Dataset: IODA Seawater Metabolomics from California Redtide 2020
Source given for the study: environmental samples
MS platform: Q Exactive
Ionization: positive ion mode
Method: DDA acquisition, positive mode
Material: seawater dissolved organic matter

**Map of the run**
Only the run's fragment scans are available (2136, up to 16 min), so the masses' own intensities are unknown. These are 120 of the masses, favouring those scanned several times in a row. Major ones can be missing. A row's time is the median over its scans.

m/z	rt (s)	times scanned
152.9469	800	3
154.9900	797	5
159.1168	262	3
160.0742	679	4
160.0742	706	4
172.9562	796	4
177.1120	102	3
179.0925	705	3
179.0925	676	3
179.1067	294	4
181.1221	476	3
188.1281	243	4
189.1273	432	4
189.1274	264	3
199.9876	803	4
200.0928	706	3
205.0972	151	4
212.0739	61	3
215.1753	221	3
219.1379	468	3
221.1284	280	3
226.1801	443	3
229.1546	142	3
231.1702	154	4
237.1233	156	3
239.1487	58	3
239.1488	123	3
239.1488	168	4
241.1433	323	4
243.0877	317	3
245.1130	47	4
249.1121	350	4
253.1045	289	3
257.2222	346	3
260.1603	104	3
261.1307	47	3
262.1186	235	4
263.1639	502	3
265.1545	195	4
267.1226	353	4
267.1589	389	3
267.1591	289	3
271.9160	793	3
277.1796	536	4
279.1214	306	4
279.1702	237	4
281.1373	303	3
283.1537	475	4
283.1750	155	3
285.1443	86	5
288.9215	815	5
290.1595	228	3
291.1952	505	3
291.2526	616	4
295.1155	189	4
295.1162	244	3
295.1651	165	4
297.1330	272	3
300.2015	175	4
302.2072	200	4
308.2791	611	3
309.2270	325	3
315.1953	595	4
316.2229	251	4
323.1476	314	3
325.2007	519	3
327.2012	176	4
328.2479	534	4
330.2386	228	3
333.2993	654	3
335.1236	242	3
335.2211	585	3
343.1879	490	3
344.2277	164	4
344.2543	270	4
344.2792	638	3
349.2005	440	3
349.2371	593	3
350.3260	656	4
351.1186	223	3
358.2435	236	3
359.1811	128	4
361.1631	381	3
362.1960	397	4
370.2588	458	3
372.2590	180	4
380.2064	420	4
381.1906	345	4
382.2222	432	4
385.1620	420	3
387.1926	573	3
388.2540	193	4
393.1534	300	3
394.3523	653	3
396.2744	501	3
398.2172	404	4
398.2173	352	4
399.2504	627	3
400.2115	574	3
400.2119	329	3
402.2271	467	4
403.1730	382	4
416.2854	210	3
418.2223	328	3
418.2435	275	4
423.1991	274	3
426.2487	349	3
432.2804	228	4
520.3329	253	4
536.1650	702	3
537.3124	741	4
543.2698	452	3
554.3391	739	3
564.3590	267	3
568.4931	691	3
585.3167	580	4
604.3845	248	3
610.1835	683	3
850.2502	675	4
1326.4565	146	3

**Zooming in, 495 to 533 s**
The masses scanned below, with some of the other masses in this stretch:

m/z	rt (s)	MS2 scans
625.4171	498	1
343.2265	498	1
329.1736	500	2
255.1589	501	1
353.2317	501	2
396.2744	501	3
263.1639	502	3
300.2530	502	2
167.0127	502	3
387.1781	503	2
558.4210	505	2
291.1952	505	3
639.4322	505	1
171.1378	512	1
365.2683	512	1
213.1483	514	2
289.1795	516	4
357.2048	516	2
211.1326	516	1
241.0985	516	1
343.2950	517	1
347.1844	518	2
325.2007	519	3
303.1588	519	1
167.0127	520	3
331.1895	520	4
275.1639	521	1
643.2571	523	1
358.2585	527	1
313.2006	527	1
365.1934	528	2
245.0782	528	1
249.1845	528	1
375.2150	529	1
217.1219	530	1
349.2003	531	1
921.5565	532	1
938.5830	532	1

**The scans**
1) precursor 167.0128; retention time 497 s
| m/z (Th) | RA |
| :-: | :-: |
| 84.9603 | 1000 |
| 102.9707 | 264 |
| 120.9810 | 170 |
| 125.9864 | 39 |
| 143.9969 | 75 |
Reads as inorganic or metal-containing ion. Estimated probability 0.80.

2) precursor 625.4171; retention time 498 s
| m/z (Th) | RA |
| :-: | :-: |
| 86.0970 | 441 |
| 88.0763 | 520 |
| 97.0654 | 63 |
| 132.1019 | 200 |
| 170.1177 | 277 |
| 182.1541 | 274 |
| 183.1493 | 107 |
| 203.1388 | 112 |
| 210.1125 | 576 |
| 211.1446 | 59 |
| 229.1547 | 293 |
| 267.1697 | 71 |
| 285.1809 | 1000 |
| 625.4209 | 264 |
Likely formula C32H56N4O8 ([M+H]+, ion C32H57N4O8+). Estimated probability 0.77.
Annotated peaks: 625.4209: precursor; 285.1809: C14H25N2O4+; 229.1547: C11H21N2O3+; 211.1446: C11H19N2O2+; 210.1125: C11H16NO3+; 203.1388: C9H19N2O3+; 183.1493: C10H19N2O+; 182.1541: C11H20NO+; 170.1177: C9H16NO2+; 132.1019: C6H14NO2+; 97.0654: C6H9O+; 88.0763: C4H10NO+; 86.0970: C5H12N+

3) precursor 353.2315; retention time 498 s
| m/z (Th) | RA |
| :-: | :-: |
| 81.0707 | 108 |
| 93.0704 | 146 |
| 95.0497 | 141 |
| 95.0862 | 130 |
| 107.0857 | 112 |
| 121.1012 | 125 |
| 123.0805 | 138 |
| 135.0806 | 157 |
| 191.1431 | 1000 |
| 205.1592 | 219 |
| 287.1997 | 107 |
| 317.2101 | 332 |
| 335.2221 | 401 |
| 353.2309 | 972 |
Composition C20H33O5+; not identified further. Estimated probability 1.00.
Annotated peaks: 353.2309: precursor; 335.2221: C20H31O4+; 205.1592: C14H21O+; 191.1431: C13H19O+; 107.0857: C8H11+; 95.0862: C7H11+; 95.0497: C6H7O+; 93.0704: C7H9+; 81.0707: C6H9+

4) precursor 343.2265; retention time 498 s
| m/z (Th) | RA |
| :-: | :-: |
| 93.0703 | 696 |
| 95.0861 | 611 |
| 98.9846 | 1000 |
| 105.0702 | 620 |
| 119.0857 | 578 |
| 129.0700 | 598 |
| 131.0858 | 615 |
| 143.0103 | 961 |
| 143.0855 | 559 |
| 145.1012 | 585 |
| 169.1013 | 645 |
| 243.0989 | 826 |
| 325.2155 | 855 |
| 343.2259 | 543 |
Composition C22H31O3+; not identified further. Estimated probability 1.00.
Annotated peaks: 343.2259: precursor; 169.1013: C13H13+; 143.0855: C11H11+; 131.0858: C10H11+; 129.0700: C10H9+; 119.0857: C9H11+; 105.0702: C8H9+; 95.0861: C7H11+; 93.0703: C7H9+

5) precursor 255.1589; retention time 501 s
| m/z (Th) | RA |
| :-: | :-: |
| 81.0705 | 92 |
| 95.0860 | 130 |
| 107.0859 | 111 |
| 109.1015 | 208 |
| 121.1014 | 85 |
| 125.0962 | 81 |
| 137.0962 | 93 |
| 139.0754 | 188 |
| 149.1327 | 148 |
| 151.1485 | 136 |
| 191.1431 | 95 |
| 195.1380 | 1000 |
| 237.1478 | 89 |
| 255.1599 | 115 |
Composition C14H23O4+; not identified further. Estimated probability 0.99.
Annotated peaks: 255.1599: precursor; 195.1380: C12H19O2+; 191.1431: C13H19O+; 151.1485: C11H19+; 149.1327: C11H17+; 139.0754: C8H11O2+; 137.0962: C9H13O+; 125.0962: C8H13O+; 109.1015: C8H13+; 107.0859: C8H11+; 95.0860: C7H11+; 81.0705: C6H9+

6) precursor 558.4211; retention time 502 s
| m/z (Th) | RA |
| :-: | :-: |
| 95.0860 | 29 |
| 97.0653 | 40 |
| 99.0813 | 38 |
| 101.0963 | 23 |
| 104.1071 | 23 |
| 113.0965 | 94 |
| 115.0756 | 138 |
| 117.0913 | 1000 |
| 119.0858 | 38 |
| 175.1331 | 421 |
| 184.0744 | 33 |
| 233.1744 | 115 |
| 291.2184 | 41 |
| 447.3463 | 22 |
Tentatively PPG (9), CC(O)COC(C)COC(C)COC(C)COC(C)COC(C)COC(C)COC(C)COC(C)CO (C27H56O10, [M+NH4]+). Estimated probability 0.66. Likely class: Organooxygen compounds.
Candidates for C27H56O10 [M+NH4]+, with the chance of each: 0.66 PPG (9), CC(O)COC(C)COC(C)COC(C)COC(C)COC(C)COC(C)COC(C)COC(C)CO; 0.34 none of these
Annotated peaks: 233.1744: C12H25O4+; 175.1331: C9H19O3+; 117.0913: C6H13O2+; 115.0756: C6H11O2+; 113.0965: C7H13O+; 97.0653: C6H9O+

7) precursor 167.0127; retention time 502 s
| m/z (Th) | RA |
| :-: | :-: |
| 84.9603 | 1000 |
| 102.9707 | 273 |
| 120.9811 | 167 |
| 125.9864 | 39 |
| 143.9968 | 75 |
Reads as inorganic or metal-containing ion. Estimated probability 0.80.

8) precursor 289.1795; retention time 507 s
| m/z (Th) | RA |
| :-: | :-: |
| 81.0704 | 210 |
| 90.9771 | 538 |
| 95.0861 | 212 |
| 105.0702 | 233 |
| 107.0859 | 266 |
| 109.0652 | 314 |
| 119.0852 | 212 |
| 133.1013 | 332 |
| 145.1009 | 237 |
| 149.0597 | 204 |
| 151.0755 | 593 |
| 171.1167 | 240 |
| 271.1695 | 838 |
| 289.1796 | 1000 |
Likely formula C18H24O3 ([M+H]+, ion C18H25O3+). This scan alone may not settle the call. Estimated probability 0.78.
Annotated peaks: 289.1796: precursor; 271.1695: C18H23O2+; 171.1167: C13H15+; 151.0755: C9H11O2+; 149.0597: C9H9O2+; 119.0852: C9H11+; 109.0652: C7H9O+; 107.0859: C8H11+; 105.0702: C8H9+; 95.0861: C7H11+; 81.0704: C6H9+

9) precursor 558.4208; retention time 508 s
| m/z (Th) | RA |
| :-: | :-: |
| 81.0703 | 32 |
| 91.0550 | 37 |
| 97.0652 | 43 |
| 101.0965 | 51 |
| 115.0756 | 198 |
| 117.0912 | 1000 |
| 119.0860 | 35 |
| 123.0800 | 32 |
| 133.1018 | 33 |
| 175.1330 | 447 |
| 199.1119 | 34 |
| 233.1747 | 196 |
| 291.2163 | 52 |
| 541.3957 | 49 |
Tentatively PPG (9), CC(O)COC(C)COC(C)COC(C)COC(C)COC(C)COC(C)COC(C)COC(C)CO (C27H56O10, [M+NH4]+). Estimated probability 0.66. Likely class: Organooxygen compounds.
Candidates for C27H56O10 [M+NH4]+, with the chance of each: 0.66 PPG (9), CC(O)COC(C)COC(C)COC(C)COC(C)COC(C)COC(C)COC(C)COC(C)CO; 0.34 none of these
Annotated peaks: 541.3957: C27H57O10+; 291.2163: C15H31O5+; 233.1747: C12H25O4+; 175.1330: C9H19O3+; 117.0912: C6H13O2+; 115.0756: C6H11O2+; 101.0965: C6H13O+; 97.0652: C6H9O+

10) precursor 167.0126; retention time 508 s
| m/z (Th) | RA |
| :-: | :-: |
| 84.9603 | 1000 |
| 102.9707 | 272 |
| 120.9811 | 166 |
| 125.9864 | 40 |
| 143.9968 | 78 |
Reads as inorganic or metal-containing ion. Estimated probability 0.80.

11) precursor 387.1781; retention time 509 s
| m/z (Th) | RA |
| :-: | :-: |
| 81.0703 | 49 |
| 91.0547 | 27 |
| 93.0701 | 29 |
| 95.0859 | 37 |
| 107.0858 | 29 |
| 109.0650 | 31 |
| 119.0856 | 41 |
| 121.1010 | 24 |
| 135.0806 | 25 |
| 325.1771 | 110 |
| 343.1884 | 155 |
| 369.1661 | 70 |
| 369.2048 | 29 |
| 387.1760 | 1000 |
Mass differences fit CO2 to 343.1884. By mass alone: 119.0856 C9H11+, 109.0650 C7H9O+, 107.0858 C8H11+, 95.0859 C7H11+, 93.0701 C7H9+, 91.0547 C7H7+, 81.0703 C6H9+. Often a marker: 91.0547 (benzyl or tropylium); isomers are possible.

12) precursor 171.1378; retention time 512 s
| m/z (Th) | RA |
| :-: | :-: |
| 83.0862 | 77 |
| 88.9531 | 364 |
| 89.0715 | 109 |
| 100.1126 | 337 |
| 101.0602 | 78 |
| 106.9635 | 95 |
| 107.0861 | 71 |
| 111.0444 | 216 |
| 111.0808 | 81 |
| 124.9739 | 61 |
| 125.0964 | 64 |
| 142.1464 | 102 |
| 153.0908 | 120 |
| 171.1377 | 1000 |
Likely formula C10H18O2 ([M+H]+, ion C10H19O2+). Much of the strong signal is not assigned to this ion.

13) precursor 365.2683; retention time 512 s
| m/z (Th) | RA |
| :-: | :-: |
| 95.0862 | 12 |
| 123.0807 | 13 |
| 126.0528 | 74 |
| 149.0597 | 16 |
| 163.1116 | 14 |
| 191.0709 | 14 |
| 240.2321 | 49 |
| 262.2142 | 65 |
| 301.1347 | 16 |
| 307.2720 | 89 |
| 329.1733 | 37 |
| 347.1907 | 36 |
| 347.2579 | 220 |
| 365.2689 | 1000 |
Best ion formula, uncertain: C22H37O4+. Estimated probability 0.86.
Annotated peaks: 365.2689: precursor; 347.2579: C22H35O3+; 191.0709: C11H11O3+; 163.1116: C11H15O+; 149.0597: C9H9O2+; 95.0862: C7H11+

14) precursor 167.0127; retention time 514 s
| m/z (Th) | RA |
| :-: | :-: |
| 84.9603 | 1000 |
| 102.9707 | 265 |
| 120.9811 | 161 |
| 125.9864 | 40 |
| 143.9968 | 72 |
Reads as inorganic or metal-containing ion. Estimated probability 0.80.

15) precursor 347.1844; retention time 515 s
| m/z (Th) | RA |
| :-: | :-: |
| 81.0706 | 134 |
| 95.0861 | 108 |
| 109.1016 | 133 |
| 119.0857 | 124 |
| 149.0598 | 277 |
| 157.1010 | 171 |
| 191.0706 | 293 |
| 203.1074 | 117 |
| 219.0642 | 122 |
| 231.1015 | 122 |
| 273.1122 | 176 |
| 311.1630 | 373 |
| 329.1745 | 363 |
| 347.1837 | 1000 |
Mass differences fit H2O to 329.1745, 2 H2O to 311.1630. By mass alone: 157.1010 C12H13+, 119.0857 C9H11+, 109.1016 C8H13+, 95.0861 C7H11+, 81.0706 C6H9+.

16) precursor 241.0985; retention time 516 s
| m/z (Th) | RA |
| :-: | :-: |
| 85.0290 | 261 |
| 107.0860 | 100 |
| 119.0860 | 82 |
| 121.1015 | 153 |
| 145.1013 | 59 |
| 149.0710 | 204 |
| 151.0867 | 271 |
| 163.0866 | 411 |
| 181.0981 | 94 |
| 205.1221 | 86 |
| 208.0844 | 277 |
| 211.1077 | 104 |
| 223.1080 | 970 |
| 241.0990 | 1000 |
By mass alone: 119.0860 C9H11+, 107.0860 C8H11+, 85.0290 C4H5O2+.

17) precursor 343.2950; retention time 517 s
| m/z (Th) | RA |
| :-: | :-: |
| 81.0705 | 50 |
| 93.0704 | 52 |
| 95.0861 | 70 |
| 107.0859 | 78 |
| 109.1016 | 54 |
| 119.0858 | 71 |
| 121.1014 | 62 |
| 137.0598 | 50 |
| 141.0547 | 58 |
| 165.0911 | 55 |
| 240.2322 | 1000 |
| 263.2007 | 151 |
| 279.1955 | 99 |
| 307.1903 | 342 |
Composition C19H39N2O3+; not identified further. Estimated probability 1.00.
Annotated peaks: 240.2322: C15H30NO+; 165.0911: C10H13O2+; 141.0547: C7H9O3+; 137.0598: C8H9O2+; 119.0858: C9H11+; 109.1016: C8H13+; 107.0859: C8H11+; 95.0861: C7H11+; 93.0704: C7H9+; 81.0705: C6H9+

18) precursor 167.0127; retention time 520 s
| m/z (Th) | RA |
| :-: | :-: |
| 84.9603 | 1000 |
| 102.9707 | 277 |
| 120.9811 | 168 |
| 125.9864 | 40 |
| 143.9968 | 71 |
Reads as inorganic or metal-containing ion. Estimated probability 0.80.

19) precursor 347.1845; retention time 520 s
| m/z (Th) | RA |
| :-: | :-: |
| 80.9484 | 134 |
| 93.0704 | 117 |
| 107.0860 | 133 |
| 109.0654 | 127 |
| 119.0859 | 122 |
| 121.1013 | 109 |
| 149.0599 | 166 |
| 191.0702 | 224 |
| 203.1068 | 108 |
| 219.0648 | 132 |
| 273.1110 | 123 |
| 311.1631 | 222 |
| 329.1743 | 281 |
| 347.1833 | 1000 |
Mass differences fit H2O to 329.1743, 2 H2O to 311.1631. By mass alone: 119.0859 C9H11+, 109.0654 C7H9O+, 107.0860 C8H11+, 93.0704 C7H9+.

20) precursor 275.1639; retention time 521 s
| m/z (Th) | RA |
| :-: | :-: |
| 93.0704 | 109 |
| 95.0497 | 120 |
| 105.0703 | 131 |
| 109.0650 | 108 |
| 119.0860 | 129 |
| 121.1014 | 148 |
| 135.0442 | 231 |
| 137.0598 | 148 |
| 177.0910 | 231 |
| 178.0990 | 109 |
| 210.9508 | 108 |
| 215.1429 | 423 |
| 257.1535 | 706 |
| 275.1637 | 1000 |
Composition C17H23O3+; not identified further. This scan alone may not settle the call. Estimated probability 0.98.
Annotated peaks: 275.1637: precursor; 257.1535: C17H21O2+; 215.1429: C15H19O+; 178.0990: C11H14O2+•; 177.0910: C11H13O2+; 137.0598: C8H9O2+; 135.0442: C8H7O2+; 119.0860: C9H11+; 109.0650: C7H9O+; 105.0703: C8H9+; 95.0497: C6H7O+; 93.0704: C7H9+

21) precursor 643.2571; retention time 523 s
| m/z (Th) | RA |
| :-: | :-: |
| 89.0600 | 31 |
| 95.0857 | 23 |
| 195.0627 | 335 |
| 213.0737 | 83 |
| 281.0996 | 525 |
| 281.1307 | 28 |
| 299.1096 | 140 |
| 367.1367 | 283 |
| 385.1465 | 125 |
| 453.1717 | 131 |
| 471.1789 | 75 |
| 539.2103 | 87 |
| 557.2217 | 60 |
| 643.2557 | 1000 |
[M+Na]+ of C28H44O15, probably CC(O)CC(=O)OC(C)CC(=O)OC(C)CC(=O)OC(C)CC(=O)OC(C)CC(=O)OC(C)CC(=O)OC(C)CC(=O)O. Estimated probability 0.78. Likely class: Carboxylic acids and derivatives.
Candidates for C28H44O15 [M+Na]+, with the chance of each: 0.78 CC(O)CC(=O)OC(C)CC(=O)OC(C)CC(=O)OC(C)CC(=O)OC(C)CC(=O)OC(C)CC(=O)OC(C)CC(=O)O; 0.22 none of these
Annotated peaks: 643.2557: precursor; 557.2217: C24H38NaO13+; 539.2103: C24H36NaO12+; 385.1465: C16H26NaO9+; 367.1367: C16H24NaO8+; 299.1096: C12H20NaO7+; 281.0996: C12H18NaO6+; 213.0737: C8H14NaO5+; 195.0627: C8H12NaO4+; 95.0857: C7H11+; 89.0600: C4H9O2+

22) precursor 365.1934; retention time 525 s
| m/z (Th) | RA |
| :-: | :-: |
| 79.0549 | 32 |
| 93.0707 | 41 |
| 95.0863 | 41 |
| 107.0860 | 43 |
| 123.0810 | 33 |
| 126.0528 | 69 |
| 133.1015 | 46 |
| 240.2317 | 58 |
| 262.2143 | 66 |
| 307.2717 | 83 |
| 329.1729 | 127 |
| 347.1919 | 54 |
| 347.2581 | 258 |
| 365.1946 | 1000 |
Composition C18H30NaO6+; not identified further. This scan alone may not settle the call.

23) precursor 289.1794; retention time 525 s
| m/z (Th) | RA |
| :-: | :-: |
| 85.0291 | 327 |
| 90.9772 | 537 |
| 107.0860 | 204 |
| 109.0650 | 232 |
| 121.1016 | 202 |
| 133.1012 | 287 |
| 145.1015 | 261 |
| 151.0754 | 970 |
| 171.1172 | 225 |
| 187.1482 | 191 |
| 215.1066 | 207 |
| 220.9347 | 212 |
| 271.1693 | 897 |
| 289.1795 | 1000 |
Composition C18H25O3+; not identified further. This scan alone may not settle the call. Estimated probability 0.98.
Annotated peaks: 289.1795: precursor; 271.1693: C18H23O2+; 215.1066: C14H15O2+; 187.1482: C14H19+; 171.1172: C13H15+; 151.0754: C9H11O2+; 109.0650: C7H9O+; 107.0860: C8H11+; 85.0291: C4H5O2+

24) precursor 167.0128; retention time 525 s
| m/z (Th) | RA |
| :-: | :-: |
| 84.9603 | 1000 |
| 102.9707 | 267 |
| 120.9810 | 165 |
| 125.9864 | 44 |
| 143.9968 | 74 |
Reads as inorganic or metal-containing ion. Estimated probability 0.80.

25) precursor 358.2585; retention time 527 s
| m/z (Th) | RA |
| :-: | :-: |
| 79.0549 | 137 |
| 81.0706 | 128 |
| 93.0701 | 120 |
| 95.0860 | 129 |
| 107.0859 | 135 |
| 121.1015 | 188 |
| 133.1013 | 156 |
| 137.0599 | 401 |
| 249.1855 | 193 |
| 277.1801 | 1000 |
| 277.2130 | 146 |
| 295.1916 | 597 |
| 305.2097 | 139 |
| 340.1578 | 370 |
Likely formula C19H32O5 ([M+NH4]+, ion C19H36NO5+). Estimated probability 0.75.
Annotated peaks: 295.1916: C17H27O4+; 277.1801: C17H25O3+; 249.1855: C16H25O2+; 137.0599: C8H9O2+; 107.0859: C8H11+; 95.0860: C7H11+; 93.0701: C7H9+; 81.0706: C6H9+; 79.0549: C6H7+

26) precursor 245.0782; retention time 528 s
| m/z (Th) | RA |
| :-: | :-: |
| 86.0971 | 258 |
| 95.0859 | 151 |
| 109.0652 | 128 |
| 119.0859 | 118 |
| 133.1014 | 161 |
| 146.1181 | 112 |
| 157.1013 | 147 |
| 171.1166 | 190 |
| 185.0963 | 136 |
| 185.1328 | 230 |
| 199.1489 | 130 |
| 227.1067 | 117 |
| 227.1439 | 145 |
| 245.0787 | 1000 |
By mass alone: 119.0859 C9H11+, 109.0652 C7H9O+, 95.0859 C7H11+, 86.0971 C5H12N+. Often a marker: 86.0971 (leucine or isoleucine immonium); isomers are possible.

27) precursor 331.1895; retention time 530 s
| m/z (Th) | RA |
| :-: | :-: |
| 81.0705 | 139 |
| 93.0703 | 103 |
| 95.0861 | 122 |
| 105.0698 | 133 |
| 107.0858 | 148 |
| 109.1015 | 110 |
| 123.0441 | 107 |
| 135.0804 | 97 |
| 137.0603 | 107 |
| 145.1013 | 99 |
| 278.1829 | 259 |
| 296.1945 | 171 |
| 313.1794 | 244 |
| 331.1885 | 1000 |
Mass differences fit H2O to 313.1794. By mass alone: 137.0603 C8H9O2+, 123.0441 C7H7O2+, 109.1015 C8H13+, 107.0858 C8H11+, 105.0698 C8H9+, 95.0861 C7H11+, 93.0703 C7H9+, 81.0705 C6H9+.

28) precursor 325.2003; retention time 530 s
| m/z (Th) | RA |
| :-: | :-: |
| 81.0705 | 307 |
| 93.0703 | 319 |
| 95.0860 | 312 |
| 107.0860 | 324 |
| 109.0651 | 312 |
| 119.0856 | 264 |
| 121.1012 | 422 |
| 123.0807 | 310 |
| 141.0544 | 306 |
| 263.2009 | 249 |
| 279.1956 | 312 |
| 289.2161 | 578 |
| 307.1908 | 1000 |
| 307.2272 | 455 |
Likely formula C18H28O5 ([M+H]+, ion C18H29O5+). Estimated probability 0.72.
Candidates for C18H28O5 [M+H]+, with the chance of each: 0.15 Hymeglusin, CC(=CC(=O)O)C=C(C)CC(C)CCCCC1OC(=O)C1CO; 0.85 none of these
Annotated peaks: 307.1908: C18H27O4+; 279.1956: C17H27O3+; 263.2009: C17H27O2+; 141.0544: C7H9O3+; 119.0856: C9H11+; 109.0651: C7H9O+; 107.0860: C8H11+; 95.0860: C7H11+; 93.0703: C7H9+; 81.0705: C6H9+

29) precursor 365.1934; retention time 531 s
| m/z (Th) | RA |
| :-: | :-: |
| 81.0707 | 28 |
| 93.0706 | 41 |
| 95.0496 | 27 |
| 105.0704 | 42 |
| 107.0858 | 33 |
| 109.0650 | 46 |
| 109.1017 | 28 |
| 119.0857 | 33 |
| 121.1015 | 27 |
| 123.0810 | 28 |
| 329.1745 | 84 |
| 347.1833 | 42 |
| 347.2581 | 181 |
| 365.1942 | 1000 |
Likely formula C18H30O6 ([M+Na]+, ion C18H30NaO6+). Estimated probability 0.93.
Annotated peaks: 365.1942: precursor; 347.1833: C18H28NaO5+; 119.0857: C9H11+; 109.1017: C8H13+; 109.0650: C7H9O+; 107.0858: C8H11+; 105.0704: C8H9+; 95.0496: C6H7O+; 93.0706: C7H9+; 81.0707: C6H9+

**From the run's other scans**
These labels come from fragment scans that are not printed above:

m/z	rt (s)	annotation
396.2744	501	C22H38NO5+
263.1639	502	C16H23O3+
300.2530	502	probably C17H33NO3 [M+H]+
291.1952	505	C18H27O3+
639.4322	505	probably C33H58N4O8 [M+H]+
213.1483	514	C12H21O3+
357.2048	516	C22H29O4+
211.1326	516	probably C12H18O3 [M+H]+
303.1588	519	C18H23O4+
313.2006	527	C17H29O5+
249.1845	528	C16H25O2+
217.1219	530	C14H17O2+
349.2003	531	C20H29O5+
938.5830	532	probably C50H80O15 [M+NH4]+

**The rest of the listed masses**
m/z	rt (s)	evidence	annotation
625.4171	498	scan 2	probably C32H56N4O8 [M+H]+
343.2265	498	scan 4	C22H31O3+
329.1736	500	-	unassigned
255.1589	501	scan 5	C14H23O4+
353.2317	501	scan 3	C20H33O5+
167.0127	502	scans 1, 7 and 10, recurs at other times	probably an inorganic or metal-containing ion (perhaps background, or a peak's tail)
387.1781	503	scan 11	unassigned
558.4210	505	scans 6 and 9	tentatively PPG (9), C27H56O10 [M+NH4]+, usually a lab contaminant
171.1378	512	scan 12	probably C10H18O2 [M+H]+ (the spectrum may be mixed)
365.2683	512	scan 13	tentatively C22H37O4+
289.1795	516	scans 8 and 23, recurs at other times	probably C18H24O3 [M+H]+ (perhaps background, or a peak's tail)
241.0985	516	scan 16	unassigned
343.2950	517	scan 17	C19H39N2O3+
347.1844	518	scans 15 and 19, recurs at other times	unassigned (perhaps background, or a peak's tail)
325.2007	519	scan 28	probably C18H28O5 [M+H]+
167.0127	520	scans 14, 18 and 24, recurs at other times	probably an inorganic or metal-containing ion (perhaps background, or a peak's tail)
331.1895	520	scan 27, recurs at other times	unassigned (perhaps background, or a peak's tail)
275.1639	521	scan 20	probably C17H23O3+
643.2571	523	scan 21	likely CC(O)CC(=O)OC(C)CC(=O)OC(C)CC(=O)OC(C)CC(=O)OC(C)CC(=O)OC(C)CC(=O)OC(C)CC(=O)O, C28H44O15 [M+Na]+, usually a lab contaminant
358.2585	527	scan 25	probably C19H32O5 [M+NH4]+
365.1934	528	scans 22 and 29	probably C18H30O6 [M+Na]+
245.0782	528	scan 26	unassigned
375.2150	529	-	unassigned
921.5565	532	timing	probably [M+H]+ of the molecule that gives 938.5830 (C50H80O15)

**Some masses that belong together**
- At 532 s, 2 masses probably come from one molecule, C50H80O15: 938.5830 [M+NH4]+ and 921.5565 [M+H]+.